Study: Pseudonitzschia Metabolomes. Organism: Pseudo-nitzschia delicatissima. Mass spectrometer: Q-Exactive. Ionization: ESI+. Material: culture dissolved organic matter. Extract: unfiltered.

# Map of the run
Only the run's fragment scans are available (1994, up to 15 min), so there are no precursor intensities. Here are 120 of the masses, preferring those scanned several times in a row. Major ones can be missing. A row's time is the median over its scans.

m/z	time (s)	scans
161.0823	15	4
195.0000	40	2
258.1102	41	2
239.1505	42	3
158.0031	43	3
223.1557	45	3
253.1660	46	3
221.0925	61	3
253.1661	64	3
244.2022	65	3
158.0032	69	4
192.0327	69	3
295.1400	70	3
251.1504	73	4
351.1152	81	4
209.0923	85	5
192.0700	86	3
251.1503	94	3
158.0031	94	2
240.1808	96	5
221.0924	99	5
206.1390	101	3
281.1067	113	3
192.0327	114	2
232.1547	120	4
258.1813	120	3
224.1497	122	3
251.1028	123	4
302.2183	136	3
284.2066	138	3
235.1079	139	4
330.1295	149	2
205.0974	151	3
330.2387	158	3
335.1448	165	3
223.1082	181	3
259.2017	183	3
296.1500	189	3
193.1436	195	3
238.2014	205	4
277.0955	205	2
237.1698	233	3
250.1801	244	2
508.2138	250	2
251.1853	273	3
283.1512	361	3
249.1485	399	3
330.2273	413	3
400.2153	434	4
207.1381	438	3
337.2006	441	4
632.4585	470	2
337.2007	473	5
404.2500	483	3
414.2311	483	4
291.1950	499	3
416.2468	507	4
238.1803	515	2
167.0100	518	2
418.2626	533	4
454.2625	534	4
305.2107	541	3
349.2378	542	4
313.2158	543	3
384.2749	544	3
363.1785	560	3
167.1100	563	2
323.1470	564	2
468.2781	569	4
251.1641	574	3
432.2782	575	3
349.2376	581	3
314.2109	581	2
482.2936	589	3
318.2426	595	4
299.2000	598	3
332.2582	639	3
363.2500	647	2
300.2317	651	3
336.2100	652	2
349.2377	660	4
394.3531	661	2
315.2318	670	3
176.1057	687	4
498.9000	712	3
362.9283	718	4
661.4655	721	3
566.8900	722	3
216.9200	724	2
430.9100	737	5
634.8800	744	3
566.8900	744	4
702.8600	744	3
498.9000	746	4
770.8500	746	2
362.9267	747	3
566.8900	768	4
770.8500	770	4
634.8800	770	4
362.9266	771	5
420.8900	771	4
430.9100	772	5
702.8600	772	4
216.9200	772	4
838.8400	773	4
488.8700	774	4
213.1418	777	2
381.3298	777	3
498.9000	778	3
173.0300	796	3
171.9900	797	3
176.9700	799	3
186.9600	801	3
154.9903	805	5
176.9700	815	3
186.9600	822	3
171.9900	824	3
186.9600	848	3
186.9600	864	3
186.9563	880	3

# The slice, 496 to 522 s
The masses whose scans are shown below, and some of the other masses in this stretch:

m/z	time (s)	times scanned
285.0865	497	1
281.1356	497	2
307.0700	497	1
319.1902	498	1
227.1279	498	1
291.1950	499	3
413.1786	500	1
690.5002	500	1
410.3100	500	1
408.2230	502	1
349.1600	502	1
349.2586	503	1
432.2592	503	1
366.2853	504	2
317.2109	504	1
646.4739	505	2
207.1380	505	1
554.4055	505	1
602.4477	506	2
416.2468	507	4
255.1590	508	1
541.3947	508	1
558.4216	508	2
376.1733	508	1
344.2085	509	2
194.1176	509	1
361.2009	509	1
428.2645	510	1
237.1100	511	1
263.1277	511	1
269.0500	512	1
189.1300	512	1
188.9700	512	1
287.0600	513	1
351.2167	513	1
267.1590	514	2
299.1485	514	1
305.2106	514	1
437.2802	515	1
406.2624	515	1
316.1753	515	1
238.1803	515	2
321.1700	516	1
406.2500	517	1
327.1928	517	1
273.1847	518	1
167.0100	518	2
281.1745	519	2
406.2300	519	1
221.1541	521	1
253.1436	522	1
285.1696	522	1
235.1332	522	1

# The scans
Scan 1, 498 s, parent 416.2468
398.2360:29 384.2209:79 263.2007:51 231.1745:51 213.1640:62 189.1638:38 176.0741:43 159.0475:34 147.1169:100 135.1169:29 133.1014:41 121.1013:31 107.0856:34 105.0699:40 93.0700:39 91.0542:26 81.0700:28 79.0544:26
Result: C21H38NO5S+; most likely C21H37NO5S as [M+H]+. No structure assigned. Confidence 0.97.
Peak assignments:
m/z 79.0544 C6H7+
m/z 81.0700 C6H9+
m/z 91.0542 C7H7+
m/z 93.0700 C7H9+
m/z 105.0699 C8H9+
m/z 107.0856 C8H11+
m/z 121.1013 C9H13+
m/z 133.1014 C10H13+
m/z 135.1169 C10H15+
m/z 147.1169 C11H15+
m/z 159.0475 C7H11O2S+
m/z 176.0741 C7H14NO2S+
m/z 189.1638 C14H21+
m/z 213.1640 C16H21+
m/z 231.1745 C16H23O+
m/z 263.2007 C17H27O2+
m/z 384.2209 C20H34NO4S+
m/z 398.2360 C21H36NO4S+

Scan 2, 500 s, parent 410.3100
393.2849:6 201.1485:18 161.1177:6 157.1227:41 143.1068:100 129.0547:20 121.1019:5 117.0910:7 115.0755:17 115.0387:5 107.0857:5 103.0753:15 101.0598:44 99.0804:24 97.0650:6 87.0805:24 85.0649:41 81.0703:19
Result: C20H44NO7+; most likely C20H40O7 as [M+NH4]+. No structure assigned. Confidence 0.92.
Peak assignments:
m/z 81.0703 C6H9+
m/z 85.0649 C5H9O+
m/z 87.0805 C5H11O+
m/z 97.0650 C6H9O+
m/z 99.0804 C6H11O+
m/z 101.0598 C5H9O2+
m/z 103.0753 C5H11O2+
m/z 107.0857 C8H11+
m/z 115.0387 C5H7O3+
m/z 115.0755 C6H11O2+
m/z 117.0910 C6H13O2+
m/z 121.1019 C9H13+
m/z 129.0547 C6H9O3+
m/z 143.1068 C8H15O2+
m/z 157.1227 C9H17O2+
m/z 161.1177 C8H17O3+
m/z 201.1485 C11H21O3+
m/z 393.2849 C20H41O7+

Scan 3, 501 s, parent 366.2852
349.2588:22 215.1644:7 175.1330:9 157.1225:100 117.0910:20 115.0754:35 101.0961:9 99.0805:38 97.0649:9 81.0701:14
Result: C18H40NO6+; most likely C18H36O6 as [M+NH4]+. No structure assigned. Confidence 0.96.
Peak assignments:
m/z 81.0701 C6H9+
m/z 97.0649 C6H9O+
m/z 99.0805 C6H11O+
m/z 101.0961 C6H13O+
m/z 115.0754 C6H11O2+
m/z 117.0910 C6H13O2+
m/z 157.1225 C9H17O2+
m/z 175.1330 C9H19O3+
m/z 349.2588 C18H37O6+
Chance of each structure for C18H36O6 [M+NH4]+:
C=CCOCC(C)OCC(C)OCC(C)OCC(C)OCC(C)O (0.17)
CC1COC(C)COC(C)COC(C)COC(C)COC(C)CO1 (0.11)
1,5,9,13,17,21-hexaoxacyclotetracosane, C1COCCCOCCCOCCCOCCCOCCCOC1 (0.07)
C=CCOC(C)COC(C)COC(C)COC(C)COC(C)CO (0.04)
none of these (0.61)

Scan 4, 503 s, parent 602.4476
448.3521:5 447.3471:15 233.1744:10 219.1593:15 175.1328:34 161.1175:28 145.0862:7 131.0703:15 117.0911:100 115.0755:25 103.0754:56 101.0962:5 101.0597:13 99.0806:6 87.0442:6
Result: C29H64NO11+; most likely C29H60O11 as [M+NH4]+. No structure assigned. Confidence 0.98.
Peak assignments:
m/z 87.0442 C4H7O2+
m/z 99.0806 C6H11O+
m/z 101.0597 C5H9O2+
m/z 101.0962 C6H13O+
m/z 103.0754 C5H11O2+
m/z 115.0755 C6H11O2+
m/z 117.0911 C6H13O2+
m/z 131.0703 C6H11O3+
m/z 145.0862 C7H13O3+
m/z 161.1175 C8H17O3+
m/z 175.1328 C9H19O3+
m/z 219.1593 C11H23O4+
m/z 233.1744 C12H25O4+

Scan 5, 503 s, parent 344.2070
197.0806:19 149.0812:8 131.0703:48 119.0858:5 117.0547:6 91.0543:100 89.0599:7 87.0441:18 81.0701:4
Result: C17H30NO6+; most likely C17H26O6 as [M+NH4]+. No structure assigned. Confidence 0.96. Likely class: Benzene and substituted derivatives.
Peak assignments:
m/z 81.0701 C6H9+
m/z 87.0441 C4H7O2+
m/z 89.0599 C4H9O2+
m/z 91.0543 C7H7+
m/z 117.0547 C5H9O3+
m/z 119.0858 C9H11+
m/z 131.0703 C6H11O3+
m/z 149.0812 C6H13O4+
m/z 197.0806 C10H13O4+
Chance of each structure for C17H26O6 [M+NH4]+:
COC(=O)CCOCCOCCOCCOCc1ccccc1 (0.40)
none of these (0.60)

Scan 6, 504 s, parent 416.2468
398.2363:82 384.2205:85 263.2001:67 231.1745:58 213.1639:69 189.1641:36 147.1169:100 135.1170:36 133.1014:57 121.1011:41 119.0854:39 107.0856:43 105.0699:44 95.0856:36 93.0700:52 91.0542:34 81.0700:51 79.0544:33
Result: C21H38NO5S+; most likely C21H37NO5S as [M+H]+. No structure assigned. Confidence 0.97.
Peak assignments:
m/z 79.0544 C6H7+
m/z 81.0700 C6H9+
m/z 91.0542 C7H7+
m/z 93.0700 C7H9+
m/z 95.0856 C7H11+
m/z 105.0699 C8H9+
m/z 107.0856 C8H11+
m/z 119.0854 C9H11+
m/z 121.1011 C9H13+
m/z 133.1014 C10H13+
m/z 135.1170 C10H15+
m/z 147.1169 C11H15+
m/z 189.1641 C14H21+
m/z 213.1639 C16H21+
m/z 231.1745 C16H23O+
m/z 263.2001 C17H27O2+
m/z 384.2205 C20H34NO4S+
m/z 398.2363 C21H36NO4S+

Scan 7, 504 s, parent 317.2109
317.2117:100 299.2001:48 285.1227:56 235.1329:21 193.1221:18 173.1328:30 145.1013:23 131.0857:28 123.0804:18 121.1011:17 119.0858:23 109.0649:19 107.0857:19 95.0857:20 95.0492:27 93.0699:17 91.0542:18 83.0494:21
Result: The ion is C20H29O3+. Confidence 1.00.
Peak assignments:
m/z 83.0494 C5H7O+
m/z 91.0542 C7H7+
m/z 93.0699 C7H9+
m/z 95.0492 C6H7O+
m/z 95.0857 C7H11+
m/z 107.0857 C8H11+
m/z 109.0649 C7H9O+
m/z 119.0858 C9H11+
m/z 121.1011 C9H13+
m/z 123.0804 C8H11O+
m/z 131.0857 C10H11+
m/z 145.1013 C11H13+
m/z 173.1328 C13H17+
m/z 193.1221 C12H17O2+
m/z 235.1329 C14H19O3+
m/z 299.2001 C20H27O2+
m/z 317.2117 C20H29O3+ (precursor)

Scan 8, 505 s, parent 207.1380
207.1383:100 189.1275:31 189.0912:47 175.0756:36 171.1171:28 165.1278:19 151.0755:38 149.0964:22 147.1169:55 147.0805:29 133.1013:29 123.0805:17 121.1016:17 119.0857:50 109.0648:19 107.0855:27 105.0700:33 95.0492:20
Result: The ion is C13H19O2+. Confidence 1.00.
Peak assignments:
m/z 95.0492 C6H7O+
m/z 105.0700 C8H9+
m/z 107.0855 C8H11+
m/z 109.0648 C7H9O+
m/z 119.0857 C9H11+
m/z 121.1016 C9H13+
m/z 123.0805 C8H11O+
m/z 133.1013 C10H13+
m/z 147.0805 C10H11O+
m/z 147.1169 C11H15+
m/z 149.0964 C10H13O+
m/z 151.0755 C9H11O2+
m/z 165.1278 C11H17O+
m/z 171.1171 C13H15+
m/z 189.1275 C13H17O+
m/z 207.1383 C13H19O2+ (precursor)

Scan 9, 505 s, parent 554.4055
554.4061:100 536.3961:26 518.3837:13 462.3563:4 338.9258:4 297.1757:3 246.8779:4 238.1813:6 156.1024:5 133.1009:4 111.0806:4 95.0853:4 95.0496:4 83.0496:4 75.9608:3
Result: Ion formula probably C31H56NO7+. Confidence 0.81.
Peak assignments:
m/z 83.0496 C5H7O+
m/z 95.0496 C6H7O+
m/z 95.0853 C7H11+
m/z 111.0806 C7H11O+
m/z 133.1009 C10H13+
m/z 156.1024 C8H14NO2+
m/z 238.1813 C14H24NO2+
m/z 518.3837 C31H52NO5+
m/z 536.3961 C31H54NO6+
m/z 554.4061 C31H56NO7+ (precursor)
Chance of each structure for C31H55NO7 [M+H]+:
CC(CCC(=O)N(C)CC(O)C(O)C(O)C(O)CO)C1CCC2C3CCC4CC(O)CCC4(C)C3CCC12C (0.12)
none of these (0.88)

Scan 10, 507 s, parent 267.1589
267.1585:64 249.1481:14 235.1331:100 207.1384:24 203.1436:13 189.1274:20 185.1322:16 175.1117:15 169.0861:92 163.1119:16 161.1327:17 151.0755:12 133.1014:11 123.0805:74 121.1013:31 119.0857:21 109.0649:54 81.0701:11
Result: The ion is C15H23O4+. Confidence 1.00.
Peak assignments:
m/z 81.0701 C6H9+
m/z 109.0649 C7H9O+
m/z 119.0857 C9H11+
m/z 121.1013 C9H13+
m/z 123.0805 C8H11O+
m/z 133.1014 C10H13+
m/z 151.0755 C9H11O2+
m/z 161.1327 C12H17+
m/z 163.1119 C11H15O+
m/z 169.0861 C9H13O3+
m/z 175.1117 C12H15O+
m/z 185.1322 C14H17+
m/z 189.1274 C13H17O+
m/z 203.1436 C14H19O+
m/z 207.1384 C13H19O2+
m/z 235.1331 C14H19O3+
m/z 249.1481 C15H21O3+
m/z 267.1585 C15H23O4+ (precursor)

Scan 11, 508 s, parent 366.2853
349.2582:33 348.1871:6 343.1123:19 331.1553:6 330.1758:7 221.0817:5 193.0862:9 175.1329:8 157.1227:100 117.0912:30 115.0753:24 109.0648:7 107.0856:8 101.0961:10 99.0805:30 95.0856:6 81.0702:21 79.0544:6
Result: C18H40NO6+; most likely C18H36O6 as [M+NH4]+. No structure assigned. Confidence 0.92.
Peak assignments:
m/z 79.0544 C6H7+
m/z 81.0702 C6H9+
m/z 95.0856 C7H11+
m/z 99.0805 C6H11O+
m/z 101.0961 C6H13O+
m/z 107.0856 C8H11+
m/z 109.0648 C7H9O+
m/z 115.0753 C6H11O2+
m/z 117.0912 C6H13O2+
m/z 157.1227 C9H17O2+
m/z 175.1329 C9H19O3+
m/z 349.2582 C18H37O6+
Chance of each structure for C18H36O6 [M+NH4]+:
C=CCOCC(C)OCC(C)OCC(C)OCC(C)OCC(C)O (0.17)
CC1COC(C)COC(C)COC(C)COC(C)COC(C)CO1 (0.11)
1,5,9,13,17,21-hexaoxacyclotetracosane, C1COCCCOCCCOCCCOCCCOCCCOC1 (0.07)
C=CCOC(C)COC(C)COC(C)COC(C)COC(C)CO (0.04)
none of these (0.61)

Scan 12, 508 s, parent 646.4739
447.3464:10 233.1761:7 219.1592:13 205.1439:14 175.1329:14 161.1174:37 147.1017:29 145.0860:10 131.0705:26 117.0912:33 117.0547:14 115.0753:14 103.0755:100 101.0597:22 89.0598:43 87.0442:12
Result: C31H68NO12+; most likely C31H64O12 as [M+NH4]+. No structure assigned. Confidence 0.82.
Peak assignments:
m/z 87.0442 C4H7O2+
m/z 89.0598 C4H9O2+
m/z 101.0597 C5H9O2+
m/z 103.0755 C5H11O2+
m/z 115.0753 C6H11O2+
m/z 117.0547 C5H9O3+
m/z 117.0912 C6H13O2+
m/z 131.0705 C6H11O3+
m/z 145.0860 C7H13O3+
m/z 147.1017 C7H15O3+
m/z 161.1174 C8H17O3+
m/z 175.1329 C9H19O3+
m/z 205.1439 C10H21O4+
m/z 219.1592 C11H23O4+

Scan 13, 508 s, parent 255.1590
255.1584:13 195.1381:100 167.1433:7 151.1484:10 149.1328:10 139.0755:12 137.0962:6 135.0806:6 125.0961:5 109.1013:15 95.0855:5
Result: The ion is C14H23O4+. Confidence 0.99.
Peak assignments:
m/z 95.0855 C7H11+
m/z 109.1013 C8H13+
m/z 125.0961 C8H13O+
m/z 135.0806 C9H11O+
m/z 137.0962 C9H13O+
m/z 139.0755 C8H11O2+
m/z 149.1328 C11H17+
m/z 151.1484 C11H19+
m/z 167.1433 C11H19O+
m/z 195.1381 C12H19O2+
m/z 255.1584 C14H23O4+ (precursor)

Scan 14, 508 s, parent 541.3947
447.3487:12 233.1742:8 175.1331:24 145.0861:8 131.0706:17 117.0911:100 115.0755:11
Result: Tentatively PPG (9), CC(O)COC(C)COC(C)COC(C)COC(C)COC(C)COC(C)COC(C)COC(C)CO (C27H56O10, [M+H]+). Confidence 0.66.
Peak assignments:
m/z 115.0755 C6H11O2+
m/z 117.0911 C6H13O2+
m/z 131.0706 C6H11O3+
m/z 145.0861 C7H13O3+
m/z 175.1331 C9H19O3+
m/z 233.1742 C12H25O4+
Chance of each structure for C27H56O10 [M+H]+:
PPG (9), CC(O)COC(C)COC(C)COC(C)COC(C)COC(C)COC(C)COC(C)COC(C)CO (0.66)
none of these (0.34)

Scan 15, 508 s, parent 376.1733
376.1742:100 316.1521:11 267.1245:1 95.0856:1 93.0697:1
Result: Ion formula probably C18H27NNaO6+. Confidence 0.89.
Peak assignments:
m/z 93.0697 C7H9+
m/z 95.0856 C7H11+
m/z 316.1521 C16H23NNaO4+
m/z 376.1742 C18H27NNaO6+ (precursor)

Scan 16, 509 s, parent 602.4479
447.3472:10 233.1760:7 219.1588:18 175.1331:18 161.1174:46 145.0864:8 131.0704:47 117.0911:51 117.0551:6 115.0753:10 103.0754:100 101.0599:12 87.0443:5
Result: C29H64NO11+; most likely C29H60O11 as [M+NH4]+. No structure assigned. Confidence 0.97.
Peak assignments:
m/z 87.0443 C4H7O2+
m/z 101.0599 C5H9O2+
m/z 103.0754 C5H11O2+
m/z 115.0753 C6H11O2+
m/z 117.0551 C5H9O3+
m/z 117.0911 C6H13O2+
m/z 131.0704 C6H11O3+
m/z 145.0864 C7H13O3+
m/z 161.1174 C8H17O3+
m/z 175.1331 C9H19O3+
m/z 219.1588 C11H23O4+
m/z 233.1760 C12H25O4+

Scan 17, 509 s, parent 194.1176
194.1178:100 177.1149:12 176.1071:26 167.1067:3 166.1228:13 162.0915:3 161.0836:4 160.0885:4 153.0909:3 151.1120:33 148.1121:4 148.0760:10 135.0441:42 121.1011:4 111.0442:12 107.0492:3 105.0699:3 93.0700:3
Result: C11H16NO2+; most likely C11H15NO2 as [M+H]+. No structure assigned. Confidence 0.84.
Peak assignments:
m/z 93.0700 C7H9+
m/z 105.0699 C8H9+
m/z 107.0492 C7H7O+
m/z 111.0442 C6H7O2+
m/z 121.1011 C9H13+
m/z 135.0441 C8H7O2+
m/z 148.0760 C9H10NO+
m/z 148.1121 C10H14N+
m/z 151.1120 C10H15O+
m/z 153.0909 C9H13O2+
m/z 162.0915 C10H12NO+
m/z 166.1228 C10H16NO+
m/z 167.1067 C10H15O2+
m/z 176.1071 C11H14NO+
m/z 194.1178 C11H16NO2+ (precursor)

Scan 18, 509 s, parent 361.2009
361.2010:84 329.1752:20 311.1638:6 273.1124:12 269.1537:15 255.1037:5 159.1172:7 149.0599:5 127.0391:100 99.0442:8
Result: The ion is C21H29O5+. Confidence 0.98.
Peak assignments:
m/z 99.0442 C5H7O2+
m/z 127.0391 C6H7O3+
m/z 149.0599 C9H9O2+
m/z 159.1172 C12H15+
m/z 269.1537 C18H21O2+
m/z 273.1124 C16H17O4+
m/z 311.1638 C20H23O3+
m/z 329.1752 C20H25O4+
m/z 361.2010 C21H29O5+ (precursor)

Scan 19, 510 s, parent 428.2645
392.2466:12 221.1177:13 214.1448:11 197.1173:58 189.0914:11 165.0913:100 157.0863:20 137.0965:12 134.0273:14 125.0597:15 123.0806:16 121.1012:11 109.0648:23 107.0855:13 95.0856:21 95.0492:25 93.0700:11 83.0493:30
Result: C22H38NO7+; most likely C22H37NO7 as [M+H]+. No structure assigned. Confidence 0.89.
Peak assignments:
m/z 83.0493 C5H7O+
m/z 93.0700 C7H9+
m/z 95.0492 C6H7O+
m/z 95.0856 C7H11+
m/z 107.0855 C8H11+
m/z 109.0648 C7H9O+
m/z 121.1012 C9H13+
m/z 123.0806 C8H11O+
m/z 125.0597 C7H9O2+
m/z 137.0965 C9H13O+
m/z 157.0863 C8H13O3+
m/z 165.0913 C10H13O2+
m/z 189.0914 C12H13O2+
m/z 197.1173 C11H17O3+
m/z 214.1448 C11H20NO3+
m/z 221.1177 C13H17O3+

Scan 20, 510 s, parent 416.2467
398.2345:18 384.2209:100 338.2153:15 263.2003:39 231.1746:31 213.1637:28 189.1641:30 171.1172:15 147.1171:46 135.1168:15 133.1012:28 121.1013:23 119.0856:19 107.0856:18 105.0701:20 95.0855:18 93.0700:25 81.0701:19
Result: C21H38NO5S+; most likely C21H37NO5S as [M+H]+. No structure assigned. Confidence 0.96.
Peak assignments:
m/z 81.0701 C6H9+
m/z 93.0700 C7H9+
m/z 95.0855 C7H11+
m/z 105.0701 C8H9+
m/z 107.0856 C8H11+
m/z 119.0856 C9H11+
m/z 121.1013 C9H13+
m/z 133.1012 C10H13+
m/z 135.1168 C10H15+
m/z 147.1171 C11H15+
m/z 171.1172 C13H15+
m/z 189.1641 C14H21+
m/z 213.1637 C16H21+
m/z 231.1746 C16H23O+
m/z 263.2003 C17H27O2+
m/z 338.2153 C19H32NO2S+
m/z 384.2209 C20H34NO4S+

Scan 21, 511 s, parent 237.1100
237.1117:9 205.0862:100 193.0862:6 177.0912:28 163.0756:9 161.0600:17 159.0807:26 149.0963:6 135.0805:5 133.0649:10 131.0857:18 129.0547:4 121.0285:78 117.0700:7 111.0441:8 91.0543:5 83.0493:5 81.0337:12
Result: Ion formula probably C11H18NaO4+. The call may need more than this one scan. Confidence 0.59.
Peak assignments:
m/z 81.0337 C5H5O+
m/z 83.0493 C5H7O+
m/z 91.0543 C7H7+
m/z 111.0441 C6H7O2+
m/z 117.0700 C9H9+
m/z 121.0285 C7H5O2+
m/z 129.0547 C6H9O3+
m/z 131.0857 C10H11+
m/z 133.0649 C9H9O+
m/z 135.0805 C9H11O+
m/z 149.0963 C10H13O+
m/z 159.0807 C11H11O+
m/z 163.0756 C10H11O2+
m/z 177.0912 C11H13O2+
m/z 237.1117 C11H18NaO4+ (precursor)

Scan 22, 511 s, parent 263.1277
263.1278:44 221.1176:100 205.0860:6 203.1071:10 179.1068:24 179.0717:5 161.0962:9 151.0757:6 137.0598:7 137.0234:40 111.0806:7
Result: The ion is C15H19O4+. Confidence 1.00.
Peak assignments:
m/z 111.0806 C7H11O+
m/z 137.0234 C7H5O3+
m/z 137.0598 C8H9O2+
m/z 151.0757 C9H11O2+
m/z 161.0962 C11H13O+
m/z 179.1068 C11H15O2+
m/z 203.1071 C13H15O2+
m/z 205.0860 C12H13O3+
m/z 221.1176 C13H17O3+
m/z 263.1278 C15H19O4+ (precursor)

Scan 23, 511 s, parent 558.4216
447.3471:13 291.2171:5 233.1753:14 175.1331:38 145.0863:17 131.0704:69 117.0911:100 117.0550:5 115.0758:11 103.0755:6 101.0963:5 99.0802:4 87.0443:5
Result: Elutes with scan 14, and the two masses fit one molecule, C27H56O10, as [M+H]+ there and [M+NH4]+ here. [M+NH4]+ of C27H56O10; a weak lead is PPG (9), CC(O)COC(C)COC(C)COC(C)COC(C)COC(C)COC(C)COC(C)COC(C)CO or something close to it. Confidence 0.70.
Peak assignments:
m/z 87.0443 C4H7O2+
m/z 99.0802 C6H11O+
m/z 101.0963 C6H13O+
m/z 103.0755 C5H11O2+
m/z 115.0758 C6H11O2+
m/z 117.0550 C5H9O3+
m/z 117.0911 C6H13O2+
m/z 131.0704 C6H11O3+
m/z 145.0863 C7H13O3+
m/z 175.1331 C9H19O3+
m/z 233.1753 C12H25O4+
m/z 291.2171 C15H31O5+
Chance of each structure for C27H56O10 [M+NH4]+:
PPG (9), CC(O)COC(C)COC(C)COC(C)COC(C)COC(C)COC(C)COC(C)COC(C)CO (0.48)
none of these (0.52)

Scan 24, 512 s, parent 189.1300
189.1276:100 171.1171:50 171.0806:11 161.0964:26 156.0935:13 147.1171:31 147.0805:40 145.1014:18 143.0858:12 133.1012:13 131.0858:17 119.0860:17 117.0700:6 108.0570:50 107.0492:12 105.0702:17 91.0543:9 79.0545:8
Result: The ion is C13H17O+. Confidence 0.92.
Peak assignments:
m/z 79.0545 C6H7+
m/z 91.0543 C7H7+
m/z 105.0702 C8H9+
m/z 107.0492 C7H7O+
m/z 108.0570 C7H8O+•
m/z 117.0700 C9H9+
m/z 119.0860 C9H11+
m/z 131.0858 C10H11+
m/z 133.1012 C10H13+
m/z 143.0858 C11H11+
m/z 145.1014 C11H13+
m/z 147.0805 C10H11O+
m/z 147.1171 C11H15+
m/z 156.0935 C12H12+•
m/z 161.0964 C11H13O+
m/z 171.1171 C13H15+
m/z 189.1276 C13H17O+ (precursor)

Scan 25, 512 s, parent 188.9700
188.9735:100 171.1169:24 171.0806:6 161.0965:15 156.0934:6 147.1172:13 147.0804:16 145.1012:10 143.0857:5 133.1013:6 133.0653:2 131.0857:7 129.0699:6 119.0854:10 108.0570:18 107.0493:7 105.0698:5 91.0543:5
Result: No confident match or formula.

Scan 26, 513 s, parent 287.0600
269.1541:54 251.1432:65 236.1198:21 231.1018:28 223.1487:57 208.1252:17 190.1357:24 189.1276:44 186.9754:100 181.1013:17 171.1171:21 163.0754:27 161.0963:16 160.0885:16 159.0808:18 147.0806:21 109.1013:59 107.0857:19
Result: Low-mass fragments fit 109.1013 C8H13+, 107.0857 C8H11+.

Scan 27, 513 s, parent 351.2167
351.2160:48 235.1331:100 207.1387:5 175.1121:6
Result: C20H31O5+; most likely C20H30O5 as [M+H]+. No structure assigned. Confidence 0.72.
Peak assignments:
m/z 175.1121 C12H15O+
m/z 207.1387 C13H19O2+
m/z 235.1331 C14H19O3+
m/z 351.2160 C20H31O5+ (precursor)

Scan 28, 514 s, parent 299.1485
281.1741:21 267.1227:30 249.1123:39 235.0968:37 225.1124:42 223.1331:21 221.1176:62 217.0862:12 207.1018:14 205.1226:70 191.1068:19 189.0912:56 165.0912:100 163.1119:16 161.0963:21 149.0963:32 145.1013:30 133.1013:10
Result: C15H23O6+; most likely C15H22O6 as [M+H]+. No structure assigned. Confidence 0.97.
Peak assignments:
m/z 133.1013 C10H13+
m/z 145.1013 C11H13+
m/z 149.0963 C10H13O+
m/z 161.0963 C11H13O+
m/z 163.1119 C11H15O+
m/z 165.0912 C10H13O2+
m/z 189.0912 C12H13O2+
m/z 191.1068 C12H15O2+
m/z 205.1226 C13H17O2+
m/z 207.1018 C12H15O3+
m/z 217.0862 C13H13O3+
m/z 221.1176 C13H17O3+
m/z 223.1331 C13H19O3+
m/z 225.1124 C12H17O4+
m/z 235.0968 C13H15O4+
m/z 249.1123 C14H17O4+
m/z 267.1227 C14H19O5+

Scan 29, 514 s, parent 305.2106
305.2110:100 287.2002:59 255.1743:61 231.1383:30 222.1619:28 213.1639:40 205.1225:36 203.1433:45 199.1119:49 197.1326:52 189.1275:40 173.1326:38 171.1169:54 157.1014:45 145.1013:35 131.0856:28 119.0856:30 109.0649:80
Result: The ion is C19H29O3+. Confidence 1.00.
Peak assignments:
m/z 109.0649 C7H9O+
m/z 119.0856 C9H11+
m/z 131.0856 C10H11+
m/z 145.1013 C11H13+
m/z 157.1014 C12H13+
m/z 171.1169 C13H15+
m/z 173.1326 C13H17+
m/z 189.1275 C13H17O+
m/z 203.1433 C14H19O+
m/z 205.1225 C13H17O2+
m/z 213.1639 C16H21+
m/z 222.1619 C14H22O2+•
m/z 231.1383 C15H19O2+
m/z 255.1743 C18H23O+
m/z 287.2002 C19H27O2+
m/z 305.2110 C19H29O3+ (precursor)

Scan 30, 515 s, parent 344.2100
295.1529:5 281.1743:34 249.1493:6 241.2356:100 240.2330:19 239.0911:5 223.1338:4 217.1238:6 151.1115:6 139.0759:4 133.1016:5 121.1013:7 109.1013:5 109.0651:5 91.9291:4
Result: Low-mass fragments fit 133.1016 C10H13+, 121.1013 C9H13+, 109.1013 C8H13+, 109.0651 C7H9O+.

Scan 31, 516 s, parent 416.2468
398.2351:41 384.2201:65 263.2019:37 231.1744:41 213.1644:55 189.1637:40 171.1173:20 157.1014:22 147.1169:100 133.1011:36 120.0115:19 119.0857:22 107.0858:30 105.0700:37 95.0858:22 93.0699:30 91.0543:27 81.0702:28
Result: C21H38NO5S+; most likely C21H37NO5S as [M+H]+. No structure assigned. Confidence 0.97.
Peak assignments:
m/z 81.0702 C6H9+
m/z 91.0543 C7H7+
m/z 93.0699 C7H9+
m/z 95.0858 C7H11+
m/z 105.0700 C8H9+
m/z 107.0858 C8H11+
m/z 119.0857 C9H11+
m/z 120.0115 C3H6NO2S+
m/z 133.1011 C10H13+
m/z 147.1169 C11H15+
m/z 157.1014 C12H13+
m/z 171.1173 C13H15+
m/z 189.1637 C14H21+
m/z 213.1644 C16H21+
m/z 231.1744 C16H23O+
m/z 263.2019 C17H27O2+
m/z 384.2201 C20H34NO4S+
m/z 398.2351 C21H36NO4S+

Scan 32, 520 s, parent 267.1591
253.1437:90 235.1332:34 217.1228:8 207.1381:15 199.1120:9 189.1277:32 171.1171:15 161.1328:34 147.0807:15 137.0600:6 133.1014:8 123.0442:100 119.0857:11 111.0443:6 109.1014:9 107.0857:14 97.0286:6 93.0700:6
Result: The ion is C15H23O4+. Confidence 1.00.
Peak assignments:
m/z 93.0700 C7H9+
m/z 97.0286 C5H5O2+
m/z 107.0857 C8H11+
m/z 109.1014 C8H13+
m/z 111.0443 C6H7O2+
m/z 119.0857 C9H11+
m/z 123.0442 C7H7O2+
m/z 133.1014 C10H13+
m/z 137.0600 C8H9O2+
m/z 147.0807 C10H11O+
m/z 161.1328 C12H17+
m/z 171.1171 C13H15+
m/z 189.1277 C13H17O+
m/z 199.1120 C14H15O+
m/z 207.1381 C13H19O2+
m/z 217.1228 C14H17O2+
m/z 235.1332 C14H19O3+
m/z 253.1437 C14H21O4+

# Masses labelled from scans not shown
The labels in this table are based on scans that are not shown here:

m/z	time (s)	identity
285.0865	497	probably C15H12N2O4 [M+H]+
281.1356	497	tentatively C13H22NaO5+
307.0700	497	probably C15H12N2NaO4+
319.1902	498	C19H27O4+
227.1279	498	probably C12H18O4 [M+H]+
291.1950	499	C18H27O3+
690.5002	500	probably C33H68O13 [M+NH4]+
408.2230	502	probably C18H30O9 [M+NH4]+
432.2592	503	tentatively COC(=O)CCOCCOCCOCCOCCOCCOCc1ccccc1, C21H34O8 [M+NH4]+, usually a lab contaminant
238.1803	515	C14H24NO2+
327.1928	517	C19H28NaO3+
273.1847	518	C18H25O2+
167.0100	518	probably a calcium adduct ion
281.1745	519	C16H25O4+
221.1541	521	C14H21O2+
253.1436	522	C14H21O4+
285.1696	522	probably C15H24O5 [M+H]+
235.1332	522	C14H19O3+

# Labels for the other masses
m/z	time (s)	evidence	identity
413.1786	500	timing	probably [M+Na]+ of the molecule that gives 408.2230 (C18H30O9)
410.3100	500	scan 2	probably C20H40O7 [M+NH4]+
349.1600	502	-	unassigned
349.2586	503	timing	probably [M+H]+ of the molecule that gives 366.2853 (C18H36O6)
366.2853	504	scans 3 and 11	probably C18H36O6 [M+NH4]+
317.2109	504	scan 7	C20H29O3+
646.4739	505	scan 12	probably C31H64O12 [M+NH4]+
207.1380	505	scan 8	C13H19O2+
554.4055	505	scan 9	tentatively C31H56NO7+
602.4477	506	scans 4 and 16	probably C29H60O11 [M+NH4]+
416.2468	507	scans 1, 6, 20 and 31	probably C21H37NO5S [M+H]+
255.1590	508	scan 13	C14H23O4+
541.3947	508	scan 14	tentatively PPG (9), C27H56O10 [M+H]+, usually a lab contaminant
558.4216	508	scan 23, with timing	probably [M+NH4]+ of the molecule that gives 541.3947 (tentatively PPG (9)), usually a lab contaminant
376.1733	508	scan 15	tentatively C18H27NNaO6+
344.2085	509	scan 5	probably C17H26O6 [M+NH4]+
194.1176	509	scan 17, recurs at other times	probably C11H15NO2 [M+H]+ (perhaps background, or a peak's tail)
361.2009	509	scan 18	C21H29O5+
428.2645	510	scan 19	probably C22H37NO7 [M+H]+
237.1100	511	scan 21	tentatively C11H18NaO4+
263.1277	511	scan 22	C15H19O4+
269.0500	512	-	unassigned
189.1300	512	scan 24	C13H17O+
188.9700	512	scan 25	unassigned
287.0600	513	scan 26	unassigned
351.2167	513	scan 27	probably C20H30O5 [M+H]+
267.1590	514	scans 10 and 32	C15H23O4+
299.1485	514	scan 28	probably C15H22O6 [M+H]+
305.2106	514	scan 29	C19H29O3+
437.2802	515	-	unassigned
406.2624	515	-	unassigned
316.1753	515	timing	probably [M+NH4]+ of the molecule that gives 299.1485 (C15H22O6)
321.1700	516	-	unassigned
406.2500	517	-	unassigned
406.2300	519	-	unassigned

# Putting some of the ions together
- At 502 s, 2 masses probably come from one molecule, C18H30O9: 408.2230 [M+NH4]+ and 413.1786 [M+Na]+.
- At 504 s, 2 masses probably come from one molecule, C18H36O6: 366.2853 [M+NH4]+ and 349.2586 [M+H]+.
- At 508 s, 2 masses probably come from one molecule, tentatively PPG (9) (C27H56O10), usually a lab contaminant: 541.3947 [M+H]+ and 558.4216 [M+NH4]+.
- At 514 s, 2 masses probably come from one molecule, C15H22O6: 299.1485 [M+H]+ and 316.1753 [M+NH4]+.